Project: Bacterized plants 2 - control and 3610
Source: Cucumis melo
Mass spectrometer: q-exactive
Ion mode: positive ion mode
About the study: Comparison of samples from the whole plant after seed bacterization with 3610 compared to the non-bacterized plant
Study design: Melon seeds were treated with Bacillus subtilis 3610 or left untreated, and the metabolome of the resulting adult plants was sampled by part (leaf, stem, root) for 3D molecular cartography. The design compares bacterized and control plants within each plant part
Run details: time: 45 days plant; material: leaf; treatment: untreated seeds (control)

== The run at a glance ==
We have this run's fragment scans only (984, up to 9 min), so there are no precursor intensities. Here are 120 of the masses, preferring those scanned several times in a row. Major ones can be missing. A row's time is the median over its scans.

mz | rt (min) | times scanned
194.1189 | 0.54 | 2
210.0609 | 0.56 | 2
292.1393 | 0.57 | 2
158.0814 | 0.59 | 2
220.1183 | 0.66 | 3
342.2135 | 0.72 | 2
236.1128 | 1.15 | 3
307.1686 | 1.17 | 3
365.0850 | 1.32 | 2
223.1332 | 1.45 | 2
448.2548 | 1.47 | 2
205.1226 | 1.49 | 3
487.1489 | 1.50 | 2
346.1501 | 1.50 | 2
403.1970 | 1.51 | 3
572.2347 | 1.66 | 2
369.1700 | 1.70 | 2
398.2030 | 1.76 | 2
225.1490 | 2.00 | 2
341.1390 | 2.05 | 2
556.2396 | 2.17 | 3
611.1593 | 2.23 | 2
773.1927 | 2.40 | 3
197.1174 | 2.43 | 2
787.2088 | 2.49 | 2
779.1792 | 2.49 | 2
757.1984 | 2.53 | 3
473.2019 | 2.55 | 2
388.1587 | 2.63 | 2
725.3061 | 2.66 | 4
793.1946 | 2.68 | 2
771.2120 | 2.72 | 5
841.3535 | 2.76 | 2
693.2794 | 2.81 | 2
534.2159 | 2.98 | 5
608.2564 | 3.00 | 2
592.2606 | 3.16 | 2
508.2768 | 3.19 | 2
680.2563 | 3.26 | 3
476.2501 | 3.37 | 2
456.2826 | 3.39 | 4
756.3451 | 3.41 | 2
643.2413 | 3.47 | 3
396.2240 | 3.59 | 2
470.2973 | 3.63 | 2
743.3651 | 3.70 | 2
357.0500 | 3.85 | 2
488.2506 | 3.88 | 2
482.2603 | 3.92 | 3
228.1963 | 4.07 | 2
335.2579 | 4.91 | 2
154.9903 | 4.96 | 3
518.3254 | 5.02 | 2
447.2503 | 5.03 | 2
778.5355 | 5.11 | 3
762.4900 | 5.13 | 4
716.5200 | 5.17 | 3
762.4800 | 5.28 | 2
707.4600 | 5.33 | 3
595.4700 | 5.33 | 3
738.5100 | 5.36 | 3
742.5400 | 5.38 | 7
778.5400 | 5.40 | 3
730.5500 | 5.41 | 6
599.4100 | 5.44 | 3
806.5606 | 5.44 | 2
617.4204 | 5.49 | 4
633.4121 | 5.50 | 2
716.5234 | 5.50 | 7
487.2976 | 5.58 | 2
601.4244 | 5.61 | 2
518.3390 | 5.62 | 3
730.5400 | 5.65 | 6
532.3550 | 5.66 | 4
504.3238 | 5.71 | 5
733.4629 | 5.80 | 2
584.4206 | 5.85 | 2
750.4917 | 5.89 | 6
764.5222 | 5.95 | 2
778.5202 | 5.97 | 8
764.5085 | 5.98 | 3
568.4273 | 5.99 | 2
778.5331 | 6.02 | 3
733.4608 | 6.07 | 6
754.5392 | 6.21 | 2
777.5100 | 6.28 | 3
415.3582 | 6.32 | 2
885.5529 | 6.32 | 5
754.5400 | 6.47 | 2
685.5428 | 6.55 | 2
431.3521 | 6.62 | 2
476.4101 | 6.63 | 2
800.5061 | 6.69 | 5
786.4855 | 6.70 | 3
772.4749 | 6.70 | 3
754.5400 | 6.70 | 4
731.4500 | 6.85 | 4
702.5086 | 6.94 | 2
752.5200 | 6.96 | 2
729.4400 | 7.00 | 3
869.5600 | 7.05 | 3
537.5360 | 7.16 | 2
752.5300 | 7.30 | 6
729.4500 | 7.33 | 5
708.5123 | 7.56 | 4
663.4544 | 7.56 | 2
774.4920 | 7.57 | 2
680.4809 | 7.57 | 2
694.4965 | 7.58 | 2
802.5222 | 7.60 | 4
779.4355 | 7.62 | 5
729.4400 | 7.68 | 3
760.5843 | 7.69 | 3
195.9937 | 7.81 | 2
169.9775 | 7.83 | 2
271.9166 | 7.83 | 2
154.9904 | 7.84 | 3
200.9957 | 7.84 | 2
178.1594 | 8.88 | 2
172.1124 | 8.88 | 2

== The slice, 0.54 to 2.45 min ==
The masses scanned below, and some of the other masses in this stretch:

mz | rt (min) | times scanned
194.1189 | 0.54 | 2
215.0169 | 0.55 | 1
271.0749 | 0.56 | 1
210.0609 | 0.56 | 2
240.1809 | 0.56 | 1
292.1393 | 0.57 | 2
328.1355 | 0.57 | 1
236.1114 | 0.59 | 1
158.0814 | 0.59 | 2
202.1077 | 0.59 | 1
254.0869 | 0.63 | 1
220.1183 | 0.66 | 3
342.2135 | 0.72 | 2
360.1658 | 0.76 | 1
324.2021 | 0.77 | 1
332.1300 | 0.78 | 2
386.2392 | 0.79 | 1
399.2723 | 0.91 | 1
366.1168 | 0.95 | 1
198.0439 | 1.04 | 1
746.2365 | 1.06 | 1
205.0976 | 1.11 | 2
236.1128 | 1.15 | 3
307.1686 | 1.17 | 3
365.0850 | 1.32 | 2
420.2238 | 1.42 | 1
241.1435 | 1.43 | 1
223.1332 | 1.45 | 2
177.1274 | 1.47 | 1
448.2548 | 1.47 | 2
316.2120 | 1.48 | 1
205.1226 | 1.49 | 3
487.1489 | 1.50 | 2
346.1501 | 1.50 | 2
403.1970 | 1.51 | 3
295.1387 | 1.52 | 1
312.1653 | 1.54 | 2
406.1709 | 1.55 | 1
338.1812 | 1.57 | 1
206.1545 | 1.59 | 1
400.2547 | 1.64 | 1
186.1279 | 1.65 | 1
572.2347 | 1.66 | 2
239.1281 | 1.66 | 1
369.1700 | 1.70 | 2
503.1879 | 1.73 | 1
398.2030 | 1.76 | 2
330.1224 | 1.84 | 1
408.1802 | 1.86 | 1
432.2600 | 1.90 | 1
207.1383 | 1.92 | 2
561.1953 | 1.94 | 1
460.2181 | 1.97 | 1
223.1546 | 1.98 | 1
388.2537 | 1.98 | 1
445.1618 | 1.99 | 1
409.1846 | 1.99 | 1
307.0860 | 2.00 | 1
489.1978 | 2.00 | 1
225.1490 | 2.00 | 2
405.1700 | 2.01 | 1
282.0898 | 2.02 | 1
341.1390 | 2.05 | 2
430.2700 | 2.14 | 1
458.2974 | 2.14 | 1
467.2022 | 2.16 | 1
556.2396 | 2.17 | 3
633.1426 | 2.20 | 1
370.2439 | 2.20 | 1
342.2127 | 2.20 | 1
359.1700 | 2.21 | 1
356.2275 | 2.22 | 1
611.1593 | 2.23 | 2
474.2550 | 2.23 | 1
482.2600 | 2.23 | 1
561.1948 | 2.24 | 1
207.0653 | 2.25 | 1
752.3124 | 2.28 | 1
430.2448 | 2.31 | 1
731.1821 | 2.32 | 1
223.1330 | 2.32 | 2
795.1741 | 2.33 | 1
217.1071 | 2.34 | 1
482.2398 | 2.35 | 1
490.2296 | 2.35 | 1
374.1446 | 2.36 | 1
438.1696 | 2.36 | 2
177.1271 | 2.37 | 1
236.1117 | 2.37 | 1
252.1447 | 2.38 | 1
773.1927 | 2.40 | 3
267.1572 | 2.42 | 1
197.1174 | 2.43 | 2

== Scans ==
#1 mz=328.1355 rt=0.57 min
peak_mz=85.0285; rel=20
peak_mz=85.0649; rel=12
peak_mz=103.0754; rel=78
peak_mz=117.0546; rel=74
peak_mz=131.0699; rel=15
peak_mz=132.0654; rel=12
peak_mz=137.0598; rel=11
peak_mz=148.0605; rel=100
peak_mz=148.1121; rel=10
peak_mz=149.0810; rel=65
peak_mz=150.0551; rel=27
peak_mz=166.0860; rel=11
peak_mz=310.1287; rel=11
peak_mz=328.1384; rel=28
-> Small ions: 149.0810 C6H13O4+, 117.0546 C5H9O3+, 103.0754 C5H11O2+, 85.0649 C5H9O+, 85.0285 C4H5O2+. Candidate ion formulas, none certain: C10H22N3O9+, score 0.18.

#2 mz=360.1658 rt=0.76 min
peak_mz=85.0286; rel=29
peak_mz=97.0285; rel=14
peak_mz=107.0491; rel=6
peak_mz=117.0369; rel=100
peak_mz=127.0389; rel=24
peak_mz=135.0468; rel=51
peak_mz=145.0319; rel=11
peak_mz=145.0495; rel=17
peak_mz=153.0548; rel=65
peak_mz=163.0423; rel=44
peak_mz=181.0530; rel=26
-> Small ions: 153.0548 C8H9O3+, 127.0389 C6H7O3+, 107.0491 C7H7O+, 97.0285 C5H5O2+, 85.0286 C4H5O2+.

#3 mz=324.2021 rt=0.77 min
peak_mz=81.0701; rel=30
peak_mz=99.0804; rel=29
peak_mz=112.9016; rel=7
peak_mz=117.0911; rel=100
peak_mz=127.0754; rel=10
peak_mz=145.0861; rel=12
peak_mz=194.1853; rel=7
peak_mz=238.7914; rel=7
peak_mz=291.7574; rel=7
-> C14H30NO7+; most likely C14H26O7 as [M+NH4]+. No structure assigned. (p = 0.81)

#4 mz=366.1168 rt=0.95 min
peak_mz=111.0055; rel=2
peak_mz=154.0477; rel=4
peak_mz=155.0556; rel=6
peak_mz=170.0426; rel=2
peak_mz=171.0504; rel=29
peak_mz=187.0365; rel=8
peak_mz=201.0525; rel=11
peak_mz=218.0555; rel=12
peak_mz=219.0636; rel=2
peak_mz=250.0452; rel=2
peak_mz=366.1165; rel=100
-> Candidate ion formulas, none certain: C15H21NNaO8+, score 0.53. The first would be C15H21NO8 as [M+Na]+.

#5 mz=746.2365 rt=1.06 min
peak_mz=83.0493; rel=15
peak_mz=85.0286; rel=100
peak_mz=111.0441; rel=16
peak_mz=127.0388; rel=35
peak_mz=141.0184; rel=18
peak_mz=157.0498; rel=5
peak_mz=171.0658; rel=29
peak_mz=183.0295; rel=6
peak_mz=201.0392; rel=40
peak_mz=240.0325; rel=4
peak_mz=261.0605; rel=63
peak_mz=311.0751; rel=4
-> C28H44NO22+; most likely C28H40O22 as [M+NH4]+. No structure assigned. (p = 0.84)

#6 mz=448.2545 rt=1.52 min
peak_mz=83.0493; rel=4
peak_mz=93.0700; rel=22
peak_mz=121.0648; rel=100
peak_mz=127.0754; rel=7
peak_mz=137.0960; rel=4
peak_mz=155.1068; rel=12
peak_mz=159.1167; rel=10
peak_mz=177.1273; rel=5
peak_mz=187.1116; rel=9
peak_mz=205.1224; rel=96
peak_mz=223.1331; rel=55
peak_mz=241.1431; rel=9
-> Ion formula probably C21H38NO9+. (p = 0.60)

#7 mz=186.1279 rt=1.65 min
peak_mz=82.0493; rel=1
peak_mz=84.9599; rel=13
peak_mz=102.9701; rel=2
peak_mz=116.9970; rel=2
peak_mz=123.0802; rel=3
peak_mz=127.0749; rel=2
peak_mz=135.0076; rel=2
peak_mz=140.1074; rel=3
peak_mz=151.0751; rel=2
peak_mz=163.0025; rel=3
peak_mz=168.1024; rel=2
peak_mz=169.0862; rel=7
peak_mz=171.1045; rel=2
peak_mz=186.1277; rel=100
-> No confident match or formula.

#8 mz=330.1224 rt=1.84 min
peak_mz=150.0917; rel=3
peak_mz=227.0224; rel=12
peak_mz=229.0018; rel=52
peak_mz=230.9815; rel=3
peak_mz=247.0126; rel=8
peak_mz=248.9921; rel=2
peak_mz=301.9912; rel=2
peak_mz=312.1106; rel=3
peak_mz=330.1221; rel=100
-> Small ions: 150.0917 C9H12NO+. Candidate ion formulas, none certain: C11H24NO8S+, score 0.09.

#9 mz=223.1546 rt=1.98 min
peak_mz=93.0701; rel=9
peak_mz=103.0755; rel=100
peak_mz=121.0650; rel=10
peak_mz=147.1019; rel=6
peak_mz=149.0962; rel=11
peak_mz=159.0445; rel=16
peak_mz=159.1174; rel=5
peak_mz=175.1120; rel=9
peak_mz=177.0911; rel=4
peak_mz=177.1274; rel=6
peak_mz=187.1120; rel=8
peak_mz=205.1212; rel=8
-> Likely Tetraglyme, COCCOCCOCCOCCOC or a close isomer (C10H22O5, [M+H]+). (p = 0.76).
Structure candidates for C10H22O5 [M+H]+, most likely first: Tetraglyme, COCCOCCOCCOCCOC: 0.49 | something else: 0.51

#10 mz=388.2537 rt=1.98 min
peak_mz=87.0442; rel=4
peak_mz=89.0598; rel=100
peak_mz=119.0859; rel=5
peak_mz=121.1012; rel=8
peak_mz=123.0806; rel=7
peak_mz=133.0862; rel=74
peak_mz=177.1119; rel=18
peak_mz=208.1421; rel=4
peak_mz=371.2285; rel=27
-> [M+NH4]+ of C16H34O9, probably Octaethylene glycol, OCCOCCOCCOCCOCCOCCOCCOCCO. (p = 0.89).
Structure candidates for C16H34O9 [M+NH4]+, most likely first: Octaethylene glycol, OCCOCCOCCOCCOCCOCCOCCOCCO: 0.89 | something else: 0.11

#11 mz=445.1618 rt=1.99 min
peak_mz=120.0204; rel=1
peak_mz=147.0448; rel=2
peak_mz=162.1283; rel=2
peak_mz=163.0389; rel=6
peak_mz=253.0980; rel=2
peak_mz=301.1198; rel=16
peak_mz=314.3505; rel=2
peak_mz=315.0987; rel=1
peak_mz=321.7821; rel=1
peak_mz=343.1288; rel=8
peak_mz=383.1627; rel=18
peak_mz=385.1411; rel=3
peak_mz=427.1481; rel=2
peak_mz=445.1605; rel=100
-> Mass differences fit C2H4O2 to 385.1411. C17H30N2NaO8S+; most likely C17H30N2O8S as [M+Na]+. No structure assigned. This ion alone may not settle the call. (p = 0.88)

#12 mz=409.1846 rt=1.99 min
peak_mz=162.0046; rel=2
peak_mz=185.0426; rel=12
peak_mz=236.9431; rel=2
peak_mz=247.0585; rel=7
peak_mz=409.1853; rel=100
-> Comes out with scan 10, and the two masses fit one molecule, C16H34O9, as [M+NH4]+ there and [M+K]+ here. The ion is then C16H34KO9+.

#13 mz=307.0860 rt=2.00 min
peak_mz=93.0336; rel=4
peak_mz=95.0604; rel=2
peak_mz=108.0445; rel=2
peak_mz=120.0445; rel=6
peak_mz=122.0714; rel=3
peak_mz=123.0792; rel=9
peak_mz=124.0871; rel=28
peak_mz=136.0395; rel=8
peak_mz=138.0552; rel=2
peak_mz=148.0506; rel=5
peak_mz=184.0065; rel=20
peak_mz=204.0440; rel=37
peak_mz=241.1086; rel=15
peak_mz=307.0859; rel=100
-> [M+H]+ of C13H14N4O3S, probably Cc1cc(C)nc(NS(=O)(=O)c2ccc(NC=O)cc2)n1. (p = 0.73).
Structure candidates for C13H14N4O3S [M+H]+, most likely first: Cc1cc(C)nc(NS(=O)(=O)c2ccc(NC=O)cc2)n1: 0.73 | something else: 0.27

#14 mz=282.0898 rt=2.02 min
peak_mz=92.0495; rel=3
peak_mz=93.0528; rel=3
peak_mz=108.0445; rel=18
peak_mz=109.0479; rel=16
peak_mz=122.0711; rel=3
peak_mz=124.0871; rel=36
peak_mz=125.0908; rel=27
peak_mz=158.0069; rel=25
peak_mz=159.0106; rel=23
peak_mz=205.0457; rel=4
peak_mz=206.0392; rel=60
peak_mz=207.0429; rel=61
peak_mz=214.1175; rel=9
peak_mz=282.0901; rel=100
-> Small ions: 124.0871 C6H10N3+, 108.0445 C6H6NO+.

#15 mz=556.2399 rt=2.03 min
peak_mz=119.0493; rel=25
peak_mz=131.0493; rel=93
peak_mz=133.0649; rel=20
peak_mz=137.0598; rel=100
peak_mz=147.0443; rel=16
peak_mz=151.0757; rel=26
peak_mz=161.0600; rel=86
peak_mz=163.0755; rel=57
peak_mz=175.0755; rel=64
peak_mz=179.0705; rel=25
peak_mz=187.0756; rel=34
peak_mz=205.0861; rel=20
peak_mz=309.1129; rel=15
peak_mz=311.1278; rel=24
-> Tentatively COc1cc(C(OC2OC(CO)C(O)C(O)C2O)C(CO)Oc2ccc(C=CCO)cc2OC)ccc1O or a related isomer (C26H34O12, [M+NH4]+). (p = 0.53)

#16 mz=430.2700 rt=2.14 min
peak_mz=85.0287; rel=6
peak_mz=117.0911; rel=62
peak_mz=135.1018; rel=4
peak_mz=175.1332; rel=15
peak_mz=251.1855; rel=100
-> Small ions: 117.0911 C6H13O2+, 85.0287 C4H5O2+. Candidate ion formulas, none certain: C20H42NNaO5P+, score 0.18.

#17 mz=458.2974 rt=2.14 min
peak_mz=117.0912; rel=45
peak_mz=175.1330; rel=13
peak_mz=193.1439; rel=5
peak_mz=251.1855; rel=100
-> Small ions: 117.0912 C6H13O2+. Candidate ion formulas, none certain: C20H44NO10+, score 0.56. The first would be C20H40O10 as [M+NH4]+.

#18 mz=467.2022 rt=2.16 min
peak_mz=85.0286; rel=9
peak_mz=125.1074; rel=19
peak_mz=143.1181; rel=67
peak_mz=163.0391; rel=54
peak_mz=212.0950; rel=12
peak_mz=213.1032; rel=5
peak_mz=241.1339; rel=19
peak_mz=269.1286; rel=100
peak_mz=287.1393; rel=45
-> Mass differences fit C6H12O6 to 287.1393. Small ions: 143.1181 C7H15N2O+, 125.1074 C7H13N2+, 85.0286 C4H5O2+. Candidate ion formulas, none certain: C22H31N2O9+, score 0.56. The first would be C22H30N2O9 as [M+H]+.

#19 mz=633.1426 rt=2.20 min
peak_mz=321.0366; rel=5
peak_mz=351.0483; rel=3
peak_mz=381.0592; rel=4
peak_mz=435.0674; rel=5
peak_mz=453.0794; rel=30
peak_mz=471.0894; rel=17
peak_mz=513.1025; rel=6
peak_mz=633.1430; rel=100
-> Mass differences fit C6H10O5 to 471.0894, C6H12O6 to 453.0794. Tentatively Lutonarin, O=c1cc(-c2ccc(O)c(O)c2)oc2cc(OC3OC(CO)C(O)C(O)C3O)c(C3OC(CO)C(O)C(O)C3O)c(O)c12 or a related isomer (C27H30O16, [M+Na]+). (p = 0.53). Likely class: Flavonoids.
Structure candidates for C27H30O16 [M+Na]+, most likely first: Lutonarin, O=c1cc(-c2ccc(O)c(O)c2)oc2cc(OC3OC(CO)C(O)C(O)C3O)c(C3OC(CO)C(O)C(O)C3O)c(O)c12: 0.20 | Meloside L, O=c1cc(-c2ccc(O)c(O)c2)oc2cc(O)c(C3OC(CO)C(O)C(O)C3OC3OC(CO)C(O)C(O)C3O)c(O)c12: 0.06 | 2''-O-Galactopyranosylorientin, O=c1cc(-c2ccc(O)c(O)c2)oc2c(C3OC(CO)C(O)C(O)C3OC3OC(CO)C(O)C(O)C3O)c(O)cc(O)c12: 0.04 | something else: 0.70

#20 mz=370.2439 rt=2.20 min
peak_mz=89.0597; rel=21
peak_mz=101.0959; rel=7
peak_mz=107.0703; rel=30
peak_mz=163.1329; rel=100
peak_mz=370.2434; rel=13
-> Small ions: 163.1329 C8H19O3+, 107.0703 C4H11O3+, 89.0597 C4H9O2+. Possible markers: 89.0597 (polyethylene glycol unit). Candidate ion formulas, none certain: C16H36NO8+, score 0.83. The first would be C16H32O8 as [M+NH4]+.

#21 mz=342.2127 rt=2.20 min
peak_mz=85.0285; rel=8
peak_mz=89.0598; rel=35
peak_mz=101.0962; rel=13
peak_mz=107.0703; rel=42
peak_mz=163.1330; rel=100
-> Likely CCCCOCCOCCOC1OC(CO)C(O)C(O)C1O or a close isomer (C14H28O8, [M+NH4]+). (p = 0.74)

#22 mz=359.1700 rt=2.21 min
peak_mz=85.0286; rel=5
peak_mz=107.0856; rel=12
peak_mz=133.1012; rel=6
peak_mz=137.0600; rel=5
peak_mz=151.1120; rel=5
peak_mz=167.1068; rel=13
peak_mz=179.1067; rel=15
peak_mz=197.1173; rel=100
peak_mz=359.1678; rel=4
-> Mass differences fit C6H10O5 to 197.1173, C6H12O6 to 179.1067. C17H27O8+; most likely C17H26O8 as [M+H]+. No structure assigned. This scan alone may not settle the call. (p = 0.88)

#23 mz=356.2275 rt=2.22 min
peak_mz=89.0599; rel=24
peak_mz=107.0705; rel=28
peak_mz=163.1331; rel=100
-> Ion formula probably C15H34NO8+. (p = 0.70)

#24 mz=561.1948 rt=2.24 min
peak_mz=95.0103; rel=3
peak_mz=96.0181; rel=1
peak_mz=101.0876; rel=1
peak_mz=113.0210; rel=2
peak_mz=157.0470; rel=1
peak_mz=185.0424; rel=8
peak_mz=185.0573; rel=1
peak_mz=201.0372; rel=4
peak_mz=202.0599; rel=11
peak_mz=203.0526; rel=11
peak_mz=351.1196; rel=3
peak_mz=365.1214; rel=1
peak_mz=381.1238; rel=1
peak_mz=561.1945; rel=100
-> This mass peaks at the same time as that of scan 15, and together they fit one molecule, C26H34O12, as [M+NH4]+ there and [M+Na]+ here. Tentatively COc1cc(C(OC2OC(CO)C(O)C(O)C2O)C(CO)Oc2ccc(C=CCO)cc2OC)ccc1O or a related isomer (C26H34O12, [M+Na]+). (p = 0.53).
Structure candidates for C26H34O12 [M+Na]+, most likely first: COc1cc(C(OC2OC(CO)C(O)C(O)C2O)C(CO)Oc2ccc(C=CCO)cc2OC)ccc1O: 0.23 | COc1ccc(C(OC2OC(CO)C(O)C(O)C2O)C(CO)Oc2ccc(C=CCO)cc2OC)cc1O: 0.10 | Citrusin A, COc1cc(C=CCO)ccc1OC(CO)C(O)c1ccc(OC2OC(CO)C(O)C(O)C2O)c(OC)c1: 0.06 | COc1cc(C(O)C(COC2OC(CO)C(O)C(O)C2O)Oc2ccc(C=CCO)cc2OC)ccc1O: 0.05 | something else: 0.56

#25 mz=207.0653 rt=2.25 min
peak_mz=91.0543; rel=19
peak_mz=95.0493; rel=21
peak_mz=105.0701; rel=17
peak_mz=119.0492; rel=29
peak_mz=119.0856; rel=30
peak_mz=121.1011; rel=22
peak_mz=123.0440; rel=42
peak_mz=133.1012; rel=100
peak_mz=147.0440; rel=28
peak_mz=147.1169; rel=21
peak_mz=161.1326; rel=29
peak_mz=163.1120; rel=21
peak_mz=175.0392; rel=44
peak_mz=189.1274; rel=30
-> Mass differences fit CH4O to 175.0392, C2H4O2 to 147.0440. Ion formula probably C11H11O4+. (p = 0.82)

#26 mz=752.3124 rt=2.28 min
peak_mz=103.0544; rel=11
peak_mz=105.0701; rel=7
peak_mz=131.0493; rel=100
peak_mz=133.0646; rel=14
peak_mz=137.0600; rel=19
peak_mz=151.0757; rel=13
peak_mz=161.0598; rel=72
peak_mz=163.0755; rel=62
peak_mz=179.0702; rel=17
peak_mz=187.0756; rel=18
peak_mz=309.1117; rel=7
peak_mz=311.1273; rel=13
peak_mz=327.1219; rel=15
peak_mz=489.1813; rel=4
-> C36H50NO16+; most likely C36H46O16 as [M+NH4]+. No structure assigned. (p = 0.89)

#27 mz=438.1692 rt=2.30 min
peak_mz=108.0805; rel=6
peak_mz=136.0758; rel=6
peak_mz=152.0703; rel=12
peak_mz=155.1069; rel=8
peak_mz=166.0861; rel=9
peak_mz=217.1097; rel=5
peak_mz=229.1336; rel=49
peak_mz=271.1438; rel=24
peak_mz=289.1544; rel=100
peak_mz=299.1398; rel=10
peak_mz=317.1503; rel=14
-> Small ions: 155.1069 C9H15O2+, 136.0758 C8H10NO+, 108.0805 C7H10N+. Candidate ion formulas, none certain: C20H28N3O6S+, score 0.24.

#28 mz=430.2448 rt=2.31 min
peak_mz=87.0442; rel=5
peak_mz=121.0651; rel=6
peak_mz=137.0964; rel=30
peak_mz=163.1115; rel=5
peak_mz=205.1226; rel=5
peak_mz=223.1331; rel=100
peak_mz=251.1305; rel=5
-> Ion formula probably C21H36NO8+. (p = 0.66)

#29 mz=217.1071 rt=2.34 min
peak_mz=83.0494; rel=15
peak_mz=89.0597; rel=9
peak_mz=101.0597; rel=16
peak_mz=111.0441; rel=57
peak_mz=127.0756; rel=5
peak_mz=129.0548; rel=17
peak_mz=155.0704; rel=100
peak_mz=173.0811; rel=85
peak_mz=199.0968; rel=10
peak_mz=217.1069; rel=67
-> [M+H]+ of C10H16O5; best candidate, uncertain: Lactone G (AA-DEG), O=C1CCCCC(=O)OCCOCCO1. (p = 0.62).
Structure candidates for C10H16O5 [M+H]+, most likely first: Lactone G (AA-DEG), O=C1CCCCC(=O)OCCOCCO1: 0.62 | something else: 0.38

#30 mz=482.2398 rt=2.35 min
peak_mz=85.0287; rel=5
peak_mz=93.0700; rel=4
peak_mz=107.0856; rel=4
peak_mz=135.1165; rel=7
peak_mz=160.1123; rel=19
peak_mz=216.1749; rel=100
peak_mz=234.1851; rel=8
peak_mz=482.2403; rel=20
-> Ion formula probably C24H36NO9+. (p = 0.51)

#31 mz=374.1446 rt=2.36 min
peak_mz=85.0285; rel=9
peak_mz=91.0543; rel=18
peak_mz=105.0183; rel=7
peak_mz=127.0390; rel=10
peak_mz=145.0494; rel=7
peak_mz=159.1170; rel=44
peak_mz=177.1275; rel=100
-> Tentatively O=C(O)CC(=O)OCC1OC(OCc2ccccc2)C(O)C(O)C1O or a related isomer (C16H20O9, [M+NH4]+). (p = 0.64)

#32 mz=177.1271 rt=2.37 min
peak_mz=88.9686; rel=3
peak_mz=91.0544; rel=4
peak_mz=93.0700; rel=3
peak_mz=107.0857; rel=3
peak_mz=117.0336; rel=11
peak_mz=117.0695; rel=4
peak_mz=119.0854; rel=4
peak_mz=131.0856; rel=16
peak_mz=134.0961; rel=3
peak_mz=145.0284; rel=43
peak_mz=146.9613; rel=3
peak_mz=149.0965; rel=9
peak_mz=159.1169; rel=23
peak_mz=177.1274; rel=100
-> Mass differences fit H2O to 159.1169, C2H4 to 149.0965, C2H6O to 131.0856. The ion is C12H17O+.

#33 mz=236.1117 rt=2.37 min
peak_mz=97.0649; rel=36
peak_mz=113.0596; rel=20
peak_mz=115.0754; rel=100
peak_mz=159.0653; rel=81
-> C9H18NO6+; most likely C9H14O6 as [M+NH4]+. No structure assigned. (p = 0.86).
Structure candidates for C9H14O6 [M+NH4]+, most likely first: triacetin, CC(=O)OCC(COC(C)=O)OC(C)=O: 0.22 | something else: 0.78

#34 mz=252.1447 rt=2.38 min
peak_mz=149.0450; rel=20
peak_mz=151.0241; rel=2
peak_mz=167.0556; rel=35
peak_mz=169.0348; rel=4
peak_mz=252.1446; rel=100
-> Likely siloxane background ion. (p = 0.95)

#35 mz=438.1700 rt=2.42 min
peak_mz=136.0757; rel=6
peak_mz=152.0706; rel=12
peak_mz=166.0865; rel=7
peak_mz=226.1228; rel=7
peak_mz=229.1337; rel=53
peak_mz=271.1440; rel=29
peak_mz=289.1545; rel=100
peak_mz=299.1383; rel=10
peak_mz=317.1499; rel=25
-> Small ions: 152.0706 C8H10NO2+, 136.0757 C8H10NO+. Candidate ion formulas, none certain: C20H28N3O6S+, score 0.78. The first would be C20H27N3O6S as [M+H]+.

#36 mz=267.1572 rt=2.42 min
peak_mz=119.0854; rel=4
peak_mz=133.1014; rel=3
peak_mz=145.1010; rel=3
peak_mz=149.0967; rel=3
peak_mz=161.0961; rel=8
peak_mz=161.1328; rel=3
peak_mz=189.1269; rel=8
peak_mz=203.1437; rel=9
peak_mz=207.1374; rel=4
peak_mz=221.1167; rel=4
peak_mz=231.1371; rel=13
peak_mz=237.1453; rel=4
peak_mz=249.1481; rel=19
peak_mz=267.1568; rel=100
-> Mass differences fit CH2O to 237.1453, 2 H2O to 231.1371. Ion formula probably C13H24NaO4+. This spectrum alone may not be enough to confirm it. (p = 0.76).
Structure candidates for C13H24O4 [M+Na]+, most likely first: Brassylic acid, O=C(O)CCCCCCCCCCCC(=O)O: 0.26 | CC(C)C(O)C1(C)CCC(C(=O)O)C(C)(C)O1: 0.04 | something else: 0.70

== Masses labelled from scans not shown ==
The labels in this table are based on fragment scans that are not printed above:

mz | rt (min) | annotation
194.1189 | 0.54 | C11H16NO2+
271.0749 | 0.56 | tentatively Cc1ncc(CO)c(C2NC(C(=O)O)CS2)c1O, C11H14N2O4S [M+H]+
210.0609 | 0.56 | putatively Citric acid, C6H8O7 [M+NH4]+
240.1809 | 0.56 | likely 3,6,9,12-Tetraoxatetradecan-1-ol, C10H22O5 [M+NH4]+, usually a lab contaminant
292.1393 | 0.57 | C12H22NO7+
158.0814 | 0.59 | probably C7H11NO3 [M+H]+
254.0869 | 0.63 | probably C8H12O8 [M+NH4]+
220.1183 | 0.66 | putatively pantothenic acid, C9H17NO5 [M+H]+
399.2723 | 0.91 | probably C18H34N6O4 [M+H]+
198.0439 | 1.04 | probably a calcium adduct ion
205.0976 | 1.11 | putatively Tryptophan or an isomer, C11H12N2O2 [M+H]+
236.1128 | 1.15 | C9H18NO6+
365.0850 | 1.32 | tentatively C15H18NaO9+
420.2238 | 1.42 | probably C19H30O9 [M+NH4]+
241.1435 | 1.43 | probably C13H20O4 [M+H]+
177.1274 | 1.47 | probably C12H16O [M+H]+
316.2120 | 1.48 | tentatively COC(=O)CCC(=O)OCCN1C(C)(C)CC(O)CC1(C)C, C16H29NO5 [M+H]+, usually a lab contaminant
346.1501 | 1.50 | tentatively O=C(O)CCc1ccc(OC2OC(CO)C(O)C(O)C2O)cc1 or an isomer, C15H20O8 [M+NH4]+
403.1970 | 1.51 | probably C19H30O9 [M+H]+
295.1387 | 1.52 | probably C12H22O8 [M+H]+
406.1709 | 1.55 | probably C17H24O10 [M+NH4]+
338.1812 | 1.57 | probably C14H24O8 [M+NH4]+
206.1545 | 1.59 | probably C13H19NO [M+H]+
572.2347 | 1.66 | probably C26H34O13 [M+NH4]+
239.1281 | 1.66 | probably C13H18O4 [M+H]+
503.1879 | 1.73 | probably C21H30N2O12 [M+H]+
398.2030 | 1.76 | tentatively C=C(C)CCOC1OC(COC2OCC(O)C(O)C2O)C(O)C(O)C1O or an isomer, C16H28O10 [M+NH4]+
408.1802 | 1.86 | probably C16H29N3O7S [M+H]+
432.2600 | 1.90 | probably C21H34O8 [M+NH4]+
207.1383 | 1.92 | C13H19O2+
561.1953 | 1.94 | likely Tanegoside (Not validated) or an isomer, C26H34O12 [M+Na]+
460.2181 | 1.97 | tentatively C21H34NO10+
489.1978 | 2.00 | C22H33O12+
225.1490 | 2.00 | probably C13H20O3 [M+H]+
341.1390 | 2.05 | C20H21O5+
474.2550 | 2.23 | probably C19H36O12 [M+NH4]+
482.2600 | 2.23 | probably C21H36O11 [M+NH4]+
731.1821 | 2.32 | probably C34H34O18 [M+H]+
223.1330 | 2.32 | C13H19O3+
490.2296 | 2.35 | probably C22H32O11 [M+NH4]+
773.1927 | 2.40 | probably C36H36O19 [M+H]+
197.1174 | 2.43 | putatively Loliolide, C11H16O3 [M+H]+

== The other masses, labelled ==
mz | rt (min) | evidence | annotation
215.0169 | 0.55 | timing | probably [M+Na]+ of the molecule that gives 210.0609 (putatively Citric acid)
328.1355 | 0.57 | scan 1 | unknown
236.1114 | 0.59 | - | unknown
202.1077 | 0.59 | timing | probably [M+H-H2O]+ of the molecule that gives 220.1183 (putatively pantothenic acid)
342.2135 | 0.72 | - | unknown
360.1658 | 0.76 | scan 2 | unknown
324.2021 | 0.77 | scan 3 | probably C14H26O7 [M+NH4]+
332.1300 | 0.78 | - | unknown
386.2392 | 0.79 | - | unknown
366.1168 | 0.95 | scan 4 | unknown
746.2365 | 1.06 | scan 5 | probably C28H40O22 [M+NH4]+
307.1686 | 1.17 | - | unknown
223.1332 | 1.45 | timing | probably [M+H-H2O]+ of the molecule that gives 241.1435 (C13H20O4)
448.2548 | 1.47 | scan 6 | tentatively C21H38NO9+
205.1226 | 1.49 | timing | probably [M+H-2H2O]+ of the molecule that gives 241.1435 (C13H20O4)
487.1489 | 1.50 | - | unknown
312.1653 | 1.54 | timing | probably [M+NH4]+ of the molecule that gives 295.1387 (C12H22O8)
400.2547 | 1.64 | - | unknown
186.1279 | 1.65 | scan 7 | unknown
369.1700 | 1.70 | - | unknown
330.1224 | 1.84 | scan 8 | unknown
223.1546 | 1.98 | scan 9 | likely Tetraglyme or an isomer, C10H22O5 [M+H]+, usually a lab contaminant
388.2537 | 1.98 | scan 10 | likely Octaethylene glycol, C16H34O9 [M+NH4]+, usually a lab contaminant
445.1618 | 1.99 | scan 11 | probably C17H30N2O8S [M+Na]+
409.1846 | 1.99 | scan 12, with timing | probably [M+K]+ of the molecule that gives 388.2537 (likely Octaethylene glycol), usually a lab contaminant
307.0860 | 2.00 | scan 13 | likely Cc1cc(C)nc(NS(=O)(=O)c2ccc(NC=O)cc2)n1, C13H14N4O3S [M+H]+
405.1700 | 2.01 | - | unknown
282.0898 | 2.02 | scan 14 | unknown
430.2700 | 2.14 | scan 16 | unknown
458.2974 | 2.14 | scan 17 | unknown
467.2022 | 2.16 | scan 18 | unknown
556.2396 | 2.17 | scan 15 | tentatively COc1cc(C(OC2OC(CO)C(O)C(O)C2O)C(CO)Oc2ccc(C=CCO)cc2OC)ccc1O or an isomer, C26H34O12 [M+NH4]+
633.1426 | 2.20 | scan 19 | tentatively Lutonarin or an isomer, C27H30O16 [M+Na]+
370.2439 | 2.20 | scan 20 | unknown
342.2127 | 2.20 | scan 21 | likely CCCCOCCOCCOC1OC(CO)C(O)C(O)C1O or an isomer, C14H28O8 [M+NH4]+, usually a lab contaminant
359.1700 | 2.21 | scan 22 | probably C17H26O8 [M+H]+
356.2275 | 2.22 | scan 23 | tentatively C15H34NO8+
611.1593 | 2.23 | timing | probably [M+H]+ of the molecule that gives 633.1426 (tentatively Lutonarin or an isomer)
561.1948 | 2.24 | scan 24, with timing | probably [M+Na]+ of the molecule that gives 556.2396 (C26H34O12)
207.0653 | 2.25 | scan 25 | tentatively C11H11O4+
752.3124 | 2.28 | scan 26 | probably C36H46O16 [M+NH4]+
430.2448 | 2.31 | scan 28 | tentatively C21H36NO8+
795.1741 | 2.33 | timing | probably [M+Na]+ of the molecule that gives 773.1927 (C36H36O19)
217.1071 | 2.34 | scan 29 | tentatively Lactone G (AA-DEG), C10H16O5 [M+H]+, usually a lab contaminant
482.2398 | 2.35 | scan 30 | tentatively C24H36NO9+
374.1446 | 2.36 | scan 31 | tentatively O=C(O)CC(=O)OCC1OC(OCc2ccccc2)C(O)C(O)C1O or an isomer, C16H20O9 [M+NH4]+
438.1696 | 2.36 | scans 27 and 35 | unknown
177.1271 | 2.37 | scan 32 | probably C12H17O+
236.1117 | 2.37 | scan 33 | probably C9H14O6 [M+NH4]+
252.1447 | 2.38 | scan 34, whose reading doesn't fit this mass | unknown
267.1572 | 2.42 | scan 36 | tentatively C13H24NaO4+

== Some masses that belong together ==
- At 0.56 min, 2 masses probably come from one molecule, putatively Citric acid (C6H8O7): 210.0609 [M+NH4]+ and 215.0169 [M+Na]+.
- At 0.66 min, 2 masses probably come from one molecule, putatively pantothenic acid (C9H17NO5): 220.1183 [M+H]+ and 202.1077 [M+H-H2O]+.
- At 1.43 min, 3 masses probably come from one molecule, C13H20O4: 241.1435 [M+H]+, 223.1332 [M+H-H2O]+ and 205.1226 [M+H-2H2O]+.
- At 1.52 min, 2 masses probably come from one molecule, C12H22O8: 295.1387 [M+H]+ and 312.1653 [M+NH4]+.
- At 1.98 min, 2 masses probably come from one molecule, likely Octaethylene glycol (C16H34O9), usually a lab contaminant: 388.2537 [M+NH4]+ and 409.1846 [M+K]+.
- At 2.17 min, 2 masses probably come from one molecule, tentatively COc1cc(C(OC2OC(CO)C(O)C(O)C2O)C(CO)Oc2ccc(C=CCO)cc2OC)ccc1O or an isomer (C26H34O12): 556.2396 [M+NH4]+ and 561.1948 [M+Na]+.
- At 2.20 min, 2 masses probably come from one molecule, tentatively Lutonarin or an isomer (C27H30O16): 633.1426 [M+Na]+ and 611.1593 [M+H]+.
- At 2.40 min, 2 masses probably come from one molecule, C36H36O19: 773.1927 [M+H]+ and 795.1741 [M+Na]+.